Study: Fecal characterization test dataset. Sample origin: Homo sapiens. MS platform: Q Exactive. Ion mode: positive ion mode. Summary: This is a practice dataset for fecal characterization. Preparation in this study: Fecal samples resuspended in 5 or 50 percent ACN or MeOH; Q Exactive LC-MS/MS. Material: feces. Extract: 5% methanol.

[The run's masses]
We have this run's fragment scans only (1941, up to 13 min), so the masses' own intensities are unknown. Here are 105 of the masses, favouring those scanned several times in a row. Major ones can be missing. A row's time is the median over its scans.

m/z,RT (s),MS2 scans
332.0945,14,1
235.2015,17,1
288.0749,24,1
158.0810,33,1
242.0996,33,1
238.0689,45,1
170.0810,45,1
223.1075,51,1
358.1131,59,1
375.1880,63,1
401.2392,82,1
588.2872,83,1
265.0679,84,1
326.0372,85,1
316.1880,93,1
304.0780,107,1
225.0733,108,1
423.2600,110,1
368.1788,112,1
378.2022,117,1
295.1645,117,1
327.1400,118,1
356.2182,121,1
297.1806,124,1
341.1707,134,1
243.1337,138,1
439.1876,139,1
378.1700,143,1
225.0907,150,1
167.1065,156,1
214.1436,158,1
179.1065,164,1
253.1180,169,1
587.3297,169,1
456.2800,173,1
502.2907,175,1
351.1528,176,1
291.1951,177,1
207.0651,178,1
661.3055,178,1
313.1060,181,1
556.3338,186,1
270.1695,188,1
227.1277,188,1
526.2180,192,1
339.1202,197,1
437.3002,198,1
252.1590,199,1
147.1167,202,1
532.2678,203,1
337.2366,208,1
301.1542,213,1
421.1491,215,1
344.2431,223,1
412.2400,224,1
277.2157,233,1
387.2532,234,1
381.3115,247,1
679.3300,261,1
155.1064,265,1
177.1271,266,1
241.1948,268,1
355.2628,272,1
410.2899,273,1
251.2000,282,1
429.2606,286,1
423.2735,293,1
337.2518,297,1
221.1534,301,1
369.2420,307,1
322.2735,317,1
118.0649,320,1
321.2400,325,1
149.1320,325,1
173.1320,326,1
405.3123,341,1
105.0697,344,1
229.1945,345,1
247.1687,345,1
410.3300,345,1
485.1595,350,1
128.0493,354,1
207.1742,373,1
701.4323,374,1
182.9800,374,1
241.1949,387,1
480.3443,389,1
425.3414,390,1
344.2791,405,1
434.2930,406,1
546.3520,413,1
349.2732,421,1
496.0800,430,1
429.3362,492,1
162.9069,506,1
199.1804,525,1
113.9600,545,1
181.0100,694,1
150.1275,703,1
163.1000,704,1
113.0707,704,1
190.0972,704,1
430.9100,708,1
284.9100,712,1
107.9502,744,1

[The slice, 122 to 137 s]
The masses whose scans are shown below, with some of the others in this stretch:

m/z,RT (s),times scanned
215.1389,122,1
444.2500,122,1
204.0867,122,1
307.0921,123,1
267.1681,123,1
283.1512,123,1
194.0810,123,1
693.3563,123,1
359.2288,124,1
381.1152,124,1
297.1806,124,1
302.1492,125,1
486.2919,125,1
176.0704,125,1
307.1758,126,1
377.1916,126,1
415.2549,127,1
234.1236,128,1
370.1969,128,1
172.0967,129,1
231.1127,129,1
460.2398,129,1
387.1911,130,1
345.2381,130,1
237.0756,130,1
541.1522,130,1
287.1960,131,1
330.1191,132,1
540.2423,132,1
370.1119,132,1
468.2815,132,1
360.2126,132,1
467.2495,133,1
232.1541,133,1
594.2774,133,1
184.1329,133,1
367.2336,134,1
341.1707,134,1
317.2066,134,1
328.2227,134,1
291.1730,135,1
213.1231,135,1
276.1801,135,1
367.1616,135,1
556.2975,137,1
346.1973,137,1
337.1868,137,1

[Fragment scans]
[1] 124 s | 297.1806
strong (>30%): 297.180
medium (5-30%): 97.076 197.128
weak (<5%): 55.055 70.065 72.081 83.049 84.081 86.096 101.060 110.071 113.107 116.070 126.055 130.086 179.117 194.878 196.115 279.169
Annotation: Tentative composition C15H25N2O4+.
Peak assignments:
297.180: C15H25N2O4+ precursor
279.169: C15H23N2O3+ (loss of H2O)
197.128: C10H17N2O2+
130.086: C6H12NO2+
126.055: C6H8NO2+
116.070: C5H10NO2+
113.107: C6H13N2+
101.060: C5H9O2+
97.076: C5H9N2+
86.096: C5H12N+
84.081: C5H10N+
83.049: C5H7O+
70.065: C4H8N+
55.055: C4H7+

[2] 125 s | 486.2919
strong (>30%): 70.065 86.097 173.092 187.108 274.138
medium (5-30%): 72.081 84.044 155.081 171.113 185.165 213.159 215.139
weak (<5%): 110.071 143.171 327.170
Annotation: Ion C22H40N5O7+, likely [M+H]+ of C22H39N5O7; structure open.
Peak assignments:
327.170: C19H23N2O3+
215.139: C10H19N2O3+
213.159: C11H21N2O2+
187.108: C8H15N2O3+
185.165: C10H21N2O+
173.092: C7H13N2O3+
171.113: C8H15N2O2+
155.081: C7H11N2O2+
110.071: C5H8N3+
86.097: C5H12N+
84.044: C4H6NO+
72.081: C4H10N+
70.065: C4H8N+

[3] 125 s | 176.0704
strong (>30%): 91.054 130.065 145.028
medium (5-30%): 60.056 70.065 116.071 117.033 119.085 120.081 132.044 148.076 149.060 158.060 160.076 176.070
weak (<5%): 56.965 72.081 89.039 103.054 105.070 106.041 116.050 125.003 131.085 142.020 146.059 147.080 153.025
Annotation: Composition C10H10NO2+; not identified further.
Peak assignments:
176.070: C10H10NO2+ precursor
158.060: C10H8NO+ (loss of H2O)
149.060: C9H9O2+ (loss of HCN)
148.076: C9H10NO+ (loss of CO)
145.028: C9H5O2+ (loss of CH5N)
132.044: C8H6NO+ (loss of C2H4O)
130.065: C9H8N+ (loss of CH2O2)
120.081: C8H10N+ (loss of C2O2)
117.033: C8H5O+ (loss of C2H5NO)
91.054: C7H7+ (loss of C3H3NO2)

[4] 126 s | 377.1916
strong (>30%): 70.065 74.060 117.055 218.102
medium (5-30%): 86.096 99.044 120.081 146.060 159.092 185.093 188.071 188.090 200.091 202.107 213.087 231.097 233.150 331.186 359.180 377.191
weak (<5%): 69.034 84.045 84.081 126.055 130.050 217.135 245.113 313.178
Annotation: Ion C16H29N2O8+, likely [M+H]+ of C16H28N2O8; structure open.
Peak assignments:
377.191: C16H29N2O8+ precursor
359.180: C16H27N2O7+ (loss of H2O)
331.186: C15H27N2O6+ (loss of CH2O2)
233.150: C10H21N2O4+
231.097: C9H15N2O5+
218.102: C9H16NO5+
213.087: C9H13N2O4+
202.107: C9H16NO4+
200.091: C9H14NO4+
188.071: C11H10NO2+
185.093: C8H13N2O3+
159.092: C10H11N2+
146.060: C9H8NO+
120.081: C8H10N+
117.055: C5H9O3+
99.044: C5H7O2+
86.096: C5H12N+
84.081: C5H10N+
74.060: C3H8NO+
70.065: C4H8N+

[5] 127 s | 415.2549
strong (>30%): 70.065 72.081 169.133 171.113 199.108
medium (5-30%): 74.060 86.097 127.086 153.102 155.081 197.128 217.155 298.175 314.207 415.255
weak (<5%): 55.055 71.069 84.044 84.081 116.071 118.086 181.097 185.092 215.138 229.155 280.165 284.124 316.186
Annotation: Ion C19H35N4O6+, likely [M+H]+ of C19H34N4O6; structure open.
Peak assignments:
415.255: C19H35N4O6+ precursor
314.207: C15H28N3O4+
298.175: C14H24N3O4+
280.165: C14H22N3O3+
217.155: C10H21N2O3+
199.108: C9H15N2O3+
197.128: C10H17N2O2+
171.113: C8H15N2O2+
169.133: C9H17N2O+
155.081: C7H11N2O2+
153.102: C8H13N2O+
127.086: C6H11N2O+
86.097: C5H12N+
74.060: C3H8NO+
72.081: C4H10N+
70.065: C4H8N+
Ranked candidates for C19H34N4O6 [M+H]+:
0.21 CC(C)C(NC(=O)C(NC(=O)C1CCCN1C(=O)C(N)C(C)O)C(C)C)C(=O)O (in silico)
0.79 none of these

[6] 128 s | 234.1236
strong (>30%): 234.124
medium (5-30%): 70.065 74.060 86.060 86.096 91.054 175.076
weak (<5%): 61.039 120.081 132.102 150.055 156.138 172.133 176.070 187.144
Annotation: Composition C12H16N3O2+; not identified further.
Peak assignments:
234.124: C12H16N3O2+ precursor
176.070: C10H10NO2+ (loss of C2H6N2)
175.076: C11H11O2+ (loss of CH5N3)
150.055: C8H8NO2+ (loss of C4H8N2)
120.081: C8H10N+
91.054: C7H7+
86.096: C5H12N+
86.060: C4H8NO+
74.060: C3H8NO+
70.065: C4H8N+

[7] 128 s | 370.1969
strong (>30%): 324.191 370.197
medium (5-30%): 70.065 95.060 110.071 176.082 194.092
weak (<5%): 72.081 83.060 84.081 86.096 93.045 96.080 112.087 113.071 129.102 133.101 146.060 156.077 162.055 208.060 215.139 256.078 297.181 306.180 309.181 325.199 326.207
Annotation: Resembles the [M+H]+ spectrum of a known compound (O=C(O)C(Cc1cnc[nH]1)NC1CCCC1, m/z 224.1394); the precursor differs by +C6H10O4. 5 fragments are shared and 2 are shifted. Formula C17H27N3O6, [M+H]+. Treat the relationship as a lead only.
Peak assignments:
370.197: C17H28N3O6+ precursor
326.207: C16H28N3O4+ (loss of CO2)
324.191: C16H26N3O4+ (loss of CH2O2)
156.077: C6H10N3O2+
112.087: C5H10N3+
110.071: C5H8N3+
95.060: C5H7N2+
83.060: C4H7N2+

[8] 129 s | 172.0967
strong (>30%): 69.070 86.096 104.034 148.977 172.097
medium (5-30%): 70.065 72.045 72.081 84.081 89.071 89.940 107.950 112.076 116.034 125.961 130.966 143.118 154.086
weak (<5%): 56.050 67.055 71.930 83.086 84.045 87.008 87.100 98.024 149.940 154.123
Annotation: Composition C8H14NO3+; not identified further.
Peak assignments:
172.097: C8H14NO3+ precursor
154.086: C8H12NO2+ (loss of H2O)
116.034: C4H6NO3+ (loss of C4H8)
112.076: C6H10NO+ (loss of C2H4O2)
104.034: C3H6NO3+ (loss of C5H8)
87.008: C3H3O3+ (loss of C5H11N)
86.096: C5H12N+ (loss of C3H2O3)
84.081: C5H10N+ (loss of C3H4O3)
72.081: C4H10N+
72.045: C3H6NO+
70.065: C4H8N+
69.070: C5H9+

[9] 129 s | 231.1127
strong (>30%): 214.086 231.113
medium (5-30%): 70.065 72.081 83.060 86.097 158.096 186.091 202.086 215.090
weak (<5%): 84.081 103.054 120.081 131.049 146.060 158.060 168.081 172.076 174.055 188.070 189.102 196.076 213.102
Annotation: Ion C13H15N2O2+, likely [M+H]+ of C13H14N2O2; structure open.
Peak assignments:
231.113: C13H15N2O2+ precursor
214.086: C13H12NO2+ (loss of NH3)
213.102: C13H13N2O+ (loss of H2O)
202.086: C12H12NO2+ (loss of CH3N)
188.070: C11H10NO2+ (loss of C2H5N)
186.091: C12H12NO+ (loss of CH3NO)
158.096: C11H12N+ (loss of C2H3NO2)
83.060: C4H7N2+
72.081: C4H10N+
70.065: C4H8N+

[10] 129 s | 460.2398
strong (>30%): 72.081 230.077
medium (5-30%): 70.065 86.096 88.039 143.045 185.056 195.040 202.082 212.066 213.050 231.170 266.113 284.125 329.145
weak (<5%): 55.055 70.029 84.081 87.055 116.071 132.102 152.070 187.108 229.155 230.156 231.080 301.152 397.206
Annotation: Ion C19H34N5O8+, likely [M+H]+ of C19H33N5O8; structure open.
Peak assignments:
329.145: C13H21N4O6+
266.113: C12H16N3O4+
231.170: C11H23N2O3+
230.077: C8H12N3O5+
213.050: C8H9N2O5+
212.066: C8H10N3O4+
202.082: C7H12N3O4+
195.040: C8H7N2O4+
185.056: C7H9N2O4+
143.045: C5H7N2O3+
88.039: C3H6NO2+
86.096: C5H12N+
72.081: C4H10N+
70.065: C4H8N+
70.029: C3H4NO+

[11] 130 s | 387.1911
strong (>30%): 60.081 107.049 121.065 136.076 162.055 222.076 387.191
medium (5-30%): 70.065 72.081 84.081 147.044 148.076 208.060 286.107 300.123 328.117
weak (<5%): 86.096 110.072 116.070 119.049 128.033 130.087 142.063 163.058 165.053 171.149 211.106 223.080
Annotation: Ion C21H27N2O5+, likely [M]+ of C21H27N2O5; structure open.
Peak assignments:
387.191: C21H27N2O5+ precursor
328.117: C18H18NO5+ (loss of C3H9N)
300.123: C17H18NO4+ (loss of C4H9NO)
286.107: C16H16NO4+
222.076: C11H12NO4+
208.060: C10H10NO4+
162.055: C9H8NO2+
148.076: C9H10NO+
147.044: C9H7O2+
136.076: C8H10NO+
121.065: C8H9O+
119.049: C8H7O+
107.049: C7H7O+
86.096: C5H12N+
84.081: C5H10N+
72.081: C4H10N+
70.065: C4H8N+
60.081: C3H10N+
Ranked candidates for C21H27N2O5 [M]+:
0.22 C[N+](C)(C)C(Cc1ccc(O)cc1)C(=O)NC(Cc1ccc(O)cc1)C(=O)O (in silico)
0.78 none of these

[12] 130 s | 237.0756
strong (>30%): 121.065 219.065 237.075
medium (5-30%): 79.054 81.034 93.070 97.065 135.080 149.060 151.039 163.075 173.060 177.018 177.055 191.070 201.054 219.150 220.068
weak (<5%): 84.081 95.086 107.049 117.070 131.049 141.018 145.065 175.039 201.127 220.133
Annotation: Ion C12H13O5+, likely [M+H]+ of C12H12O5; structure open.
Peak assignments:
237.075: C12H13O5+ precursor
219.065: C12H11O4+ (loss of H2O)
201.054: C12H9O3+ (loss of 2 H2O)
191.070: C11H11O3+ (loss of CH2O2)
177.055: C10H9O3+ (loss of C2H4O2)
177.018: C9H5O4+ (loss of C3H8O)
173.060: C11H9O2+ (loss of CH2O2 + H2O)
163.075: C10H11O2+ (loss of C2H2O3)
151.039: C8H7O3+ (loss of C4H6O2)
149.060: C9H9O2+ (loss of C3H4O3)
145.065: C10H9O+ (loss of C2H4O4)
141.018: C6H5O4+ (loss of C6H8O)
135.080: C9H11O+
131.049: C9H7O+
121.065: C8H9O+
117.070: C9H9+
107.049: C7H7O+
97.065: C6H9O+
93.070: C7H9+
81.034: C5H5O+
79.054: C6H7+

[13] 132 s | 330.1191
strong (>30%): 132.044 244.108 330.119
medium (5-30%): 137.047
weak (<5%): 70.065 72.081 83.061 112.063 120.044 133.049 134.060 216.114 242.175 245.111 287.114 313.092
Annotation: Best formula C15H15N5O4 as [M+H]+; not identified further.
Peak assignments:
330.119: C15H16N5O4+ precursor
313.092: C15H13N4O4+ (loss of NH3)
244.108: C13H14N3O2+ (loss of C2H2N2O2)
216.114: C12H14N3O+
137.047: C7H7NO2+•
132.044: C8H6NO+

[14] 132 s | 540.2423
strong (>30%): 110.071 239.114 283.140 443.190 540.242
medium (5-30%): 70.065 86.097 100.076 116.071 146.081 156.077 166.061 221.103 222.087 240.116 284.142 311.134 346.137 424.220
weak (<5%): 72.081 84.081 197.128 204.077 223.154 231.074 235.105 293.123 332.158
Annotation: Ion C25H35N5NaO7+, likely [M+Na]+ of C25H35N5O7; structure open.
Peak assignments:
540.242: C25H35N5NaO7+ precursor
443.190: C20H28N4NaO6+ (loss of C5H7NO)
346.137: C15H21N3NaO5+
332.158: C15H23N3NaO4+
293.123: C11H18N4NaO4+
283.140: C12H19N4O4+
239.114: C10H15N4O3+
231.074: C10H12N2NaO3+
222.087: C10H12N3O3+
221.103: C10H13N4O2+
204.077: C10H10N3O2+
197.128: C10H17N2O2+
166.061: C7H8N3O2+
156.077: C6H10N3O2+
146.081: C6H12NO3+
116.071: C5H10NO2+
110.071: C5H8N3+
100.076: C5H10NO+
86.097: C5H12N+
84.081: C5H10N+
72.081: C4H10N+
70.065: C4H8N+
Ranked candidates for C25H35N5O7 [M+Na]+:
0.17 O=C1CCC(C(=O)N2CCCC2C(=O)N2CCCC2C(=O)N2CCCC2C(=O)N2CCCC2C(=O)O)N1 (in silico)
0.83 none of these

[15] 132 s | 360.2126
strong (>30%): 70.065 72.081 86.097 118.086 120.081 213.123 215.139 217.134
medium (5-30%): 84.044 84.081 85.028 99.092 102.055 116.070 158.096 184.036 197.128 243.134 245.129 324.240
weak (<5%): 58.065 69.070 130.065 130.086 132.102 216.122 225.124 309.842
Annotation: Ion C16H30N3O6+, likely [M+H]+ of C16H29N3O6; structure open.
Peak assignments:
245.129: C14H17N2O2+
243.134: C11H19N2O4+
225.124: C11H17N2O3+
217.134: C13H17N2O+
216.122: C10H18NO4+
215.139: C10H19N2O3+
213.123: C10H17N2O3+
197.128: C10H17N2O2+
158.096: C11H12N+
132.102: C6H14NO2+
130.086: C6H12NO2+
130.065: C9H8N+
120.081: C8H10N+
118.086: C5H12NO2+
116.070: C5H10NO2+
102.055: C4H8NO2+
99.092: C5H11N2+
86.097: C5H12N+
85.028: C4H5O2+
84.081: C5H10N+
84.044: C4H6NO+
72.081: C4H10N+
70.065: C4H8N+
69.070: C5H9+
58.065: C3H8N+

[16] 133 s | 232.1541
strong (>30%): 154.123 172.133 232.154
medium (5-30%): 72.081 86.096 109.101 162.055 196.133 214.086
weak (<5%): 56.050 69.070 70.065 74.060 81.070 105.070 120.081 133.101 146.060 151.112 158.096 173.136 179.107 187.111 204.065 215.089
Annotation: Composition C11H22NO4+; not identified further.
Peak assignments:
232.154: C11H22NO4+ precursor
196.133: C11H18NO2+ (loss of 2 H2O)
172.133: C9H18NO2+ (loss of C2H4O2)
154.123: C9H16NO+ (loss of C2H6O3)
133.101: C10H13+
109.101: C8H13+
86.096: C5H12N+
74.060: C3H8NO+
72.081: C4H10N+

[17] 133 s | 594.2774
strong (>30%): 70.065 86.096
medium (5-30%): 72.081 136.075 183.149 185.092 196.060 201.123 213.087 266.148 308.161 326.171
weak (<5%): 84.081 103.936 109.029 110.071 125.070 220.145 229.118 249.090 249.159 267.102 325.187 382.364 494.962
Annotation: Ion C27H40N5O10+, likely [M+H]+ of C27H39N5O10; structure open. Class: Polypeptides.
Peak assignments:
326.171: C15H24N3O5+
325.187: C15H25N4O4+
308.161: C15H22N3O4+
249.159: C14H21N2O2+
213.087: C9H13N2O4+
201.123: C9H17N2O3+
196.060: C9H10NO4+
185.092: C8H13N2O3+
183.149: C10H19N2O+
136.075: C8H10NO+
86.096: C5H12N+
84.081: C5H10N+
72.081: C4H10N+
70.065: C4H8N+
Ranked candidates for C27H39N5O10 [M+H]+:
0.19 CCC(C)C(NC(=O)C1CCCN1C(=O)C(N)CC(=O)O)C(=O)NC(Cc1ccc(O)cc1)C(=O)NC(CO)C(=O)O (in silico)
0.81 none of these

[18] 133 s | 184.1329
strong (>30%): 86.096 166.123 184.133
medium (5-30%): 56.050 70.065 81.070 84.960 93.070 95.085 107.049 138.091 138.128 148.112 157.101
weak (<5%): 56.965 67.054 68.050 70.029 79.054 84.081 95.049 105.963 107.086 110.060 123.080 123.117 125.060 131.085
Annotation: Composition C10H18NO2+; not identified further.
Peak assignments:
184.133: C10H18NO2+ precursor
166.123: C10H16NO+ (loss of H2O)
148.112: C10H14N+ (loss of 2 H2O)
138.128: C9H16N+ (loss of CH2O2)
138.091: C8H12NO+ (loss of C2H6O)
131.085: C10H11+ (loss of 2 H2O + NH3)
125.060: C7H9O2+ (loss of C3H9N)
123.117: C9H15+ (loss of CH3NO2)
123.080: C8H11O+ (loss of C2H7NO)
110.060: C6H8NO+ (loss of C4H10O)
107.086: C8H11+ (loss of C2H7NO2)
107.049: C7H7O+
95.085: C7H11+ (loss of C3H7NO2)
95.049: C6H7O+ (loss of C4H11NO)
93.070: C7H9+ (loss of C3H9NO2)
86.096: C5H12N+ (loss of C5H6O2)
84.081: C5H10N+
81.070: C6H9+
79.054: C6H7+
70.065: C4H8N+
70.029: C3H4NO+
68.050: C4H6N+
67.054: C5H7+
56.050: C3H6N+

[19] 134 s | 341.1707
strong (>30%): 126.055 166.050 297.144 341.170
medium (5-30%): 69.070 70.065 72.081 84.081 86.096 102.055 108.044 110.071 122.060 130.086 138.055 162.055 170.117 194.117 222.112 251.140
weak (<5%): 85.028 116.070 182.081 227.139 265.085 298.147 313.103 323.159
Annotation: C16H25N2O6+ fits the precursor's mass; [M+H]+ of C16H24N2O6. Structure not assigned.
Peak assignments:
341.170: C16H25N2O6+ precursor
323.159: C16H23N2O5+ (loss of H2O)
297.144: C14H21N2O5+ (loss of C2H4O)
251.140: C13H19N2O3+ (loss of C3H6O3)
222.112: C12H16NO3+
194.117: C11H16NO2+
170.117: C9H16NO2+
166.050: C8H8NO3+
162.055: C9H8NO2+
138.055: C7H8NO2+
130.086: C6H12NO2+
126.055: C6H8NO2+
122.060: C7H8NO+
108.044: C6H6NO+
102.055: C4H8NO2+
86.096: C5H12N+
85.028: C4H5O2+
84.081: C5H10N+
72.081: C4H10N+
70.065: C4H8N+
69.070: C5H9+

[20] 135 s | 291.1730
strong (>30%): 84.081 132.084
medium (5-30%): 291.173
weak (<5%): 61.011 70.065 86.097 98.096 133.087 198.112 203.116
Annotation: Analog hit: Met-Leu | CSCCC(N)C(=O)NC(CC(C)C)C(=O)O | [M+H]+ | delta +28.0313 | +C2H4. 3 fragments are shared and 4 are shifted. Ion C13H27N2O3S+, neutral C13H26N2O3S. The link is tentative.
Peak assignments:
291.173: C13H27N2O3S+ precursor
198.112: C10H16NO3+
132.084: C6H14NS+
98.096: C6H12N+
86.097: C5H12N+
84.081: C5H10N+
70.065: C4H8N+
61.011: C2H5S+

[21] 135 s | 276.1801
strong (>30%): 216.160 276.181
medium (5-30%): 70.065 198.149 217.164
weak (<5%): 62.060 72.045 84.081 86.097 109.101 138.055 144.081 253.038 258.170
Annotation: Ion C13H26NO5+, likely [M+H]+ of C13H25NO5; structure open.
Peak assignments:
276.181: C13H26NO5+ precursor
216.160: C11H22NO3+ (loss of C2H4O2)
198.149: C11H20NO2+ (loss of C2H6O3)
70.065: C4H8N+

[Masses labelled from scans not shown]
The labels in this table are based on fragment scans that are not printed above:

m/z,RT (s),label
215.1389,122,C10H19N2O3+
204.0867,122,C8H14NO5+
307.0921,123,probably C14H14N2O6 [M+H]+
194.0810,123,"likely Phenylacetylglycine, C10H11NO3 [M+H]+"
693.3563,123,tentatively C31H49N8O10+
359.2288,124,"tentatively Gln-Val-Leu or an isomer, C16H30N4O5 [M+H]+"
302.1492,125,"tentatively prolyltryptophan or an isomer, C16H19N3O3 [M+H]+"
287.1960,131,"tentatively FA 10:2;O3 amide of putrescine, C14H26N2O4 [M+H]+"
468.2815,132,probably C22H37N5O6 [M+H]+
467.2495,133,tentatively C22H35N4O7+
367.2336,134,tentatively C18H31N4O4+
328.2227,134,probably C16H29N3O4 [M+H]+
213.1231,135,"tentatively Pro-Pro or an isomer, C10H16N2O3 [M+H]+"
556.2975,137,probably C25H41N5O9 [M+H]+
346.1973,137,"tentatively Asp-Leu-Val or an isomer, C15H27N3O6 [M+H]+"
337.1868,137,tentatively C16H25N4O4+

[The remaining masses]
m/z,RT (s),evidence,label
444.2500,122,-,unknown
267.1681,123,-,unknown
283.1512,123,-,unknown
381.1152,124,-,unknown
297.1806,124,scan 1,tentatively C15H25N2O4+
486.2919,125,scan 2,probably C22H39N5O7 [M+H]+
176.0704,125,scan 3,C10H10NO2+
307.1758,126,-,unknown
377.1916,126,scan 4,probably C16H28N2O8 [M+H]+
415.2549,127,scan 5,probably C19H34N4O6 [M+H]+
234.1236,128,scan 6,C12H16N3O2+
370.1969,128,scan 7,probably C17H27N3O6 [M+H]+
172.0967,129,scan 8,C8H14NO3+
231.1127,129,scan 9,probably C13H14N2O2 [M+H]+
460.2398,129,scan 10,probably C19H33N5O8 [M+H]+
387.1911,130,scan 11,probably C21H27N2O5 [M]+
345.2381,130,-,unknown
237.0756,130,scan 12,probably C12H12O5 [M+H]+
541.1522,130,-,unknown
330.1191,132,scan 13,probably C15H15N5O4 [M+H]+
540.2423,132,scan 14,probably C25H35N5O7 [M+Na]+
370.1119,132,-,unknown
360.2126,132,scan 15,probably C16H29N3O6 [M+H]+
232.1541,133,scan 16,C11H22NO4+
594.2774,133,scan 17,probably C27H39N5O10 [M+H]+
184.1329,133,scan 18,C10H18NO2+
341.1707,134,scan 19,probably C16H24N2O6 [M+H]+
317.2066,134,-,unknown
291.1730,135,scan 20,probably C13H26N2O3S [M+H]+
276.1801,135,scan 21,probably C13H25NO5 [M+H]+
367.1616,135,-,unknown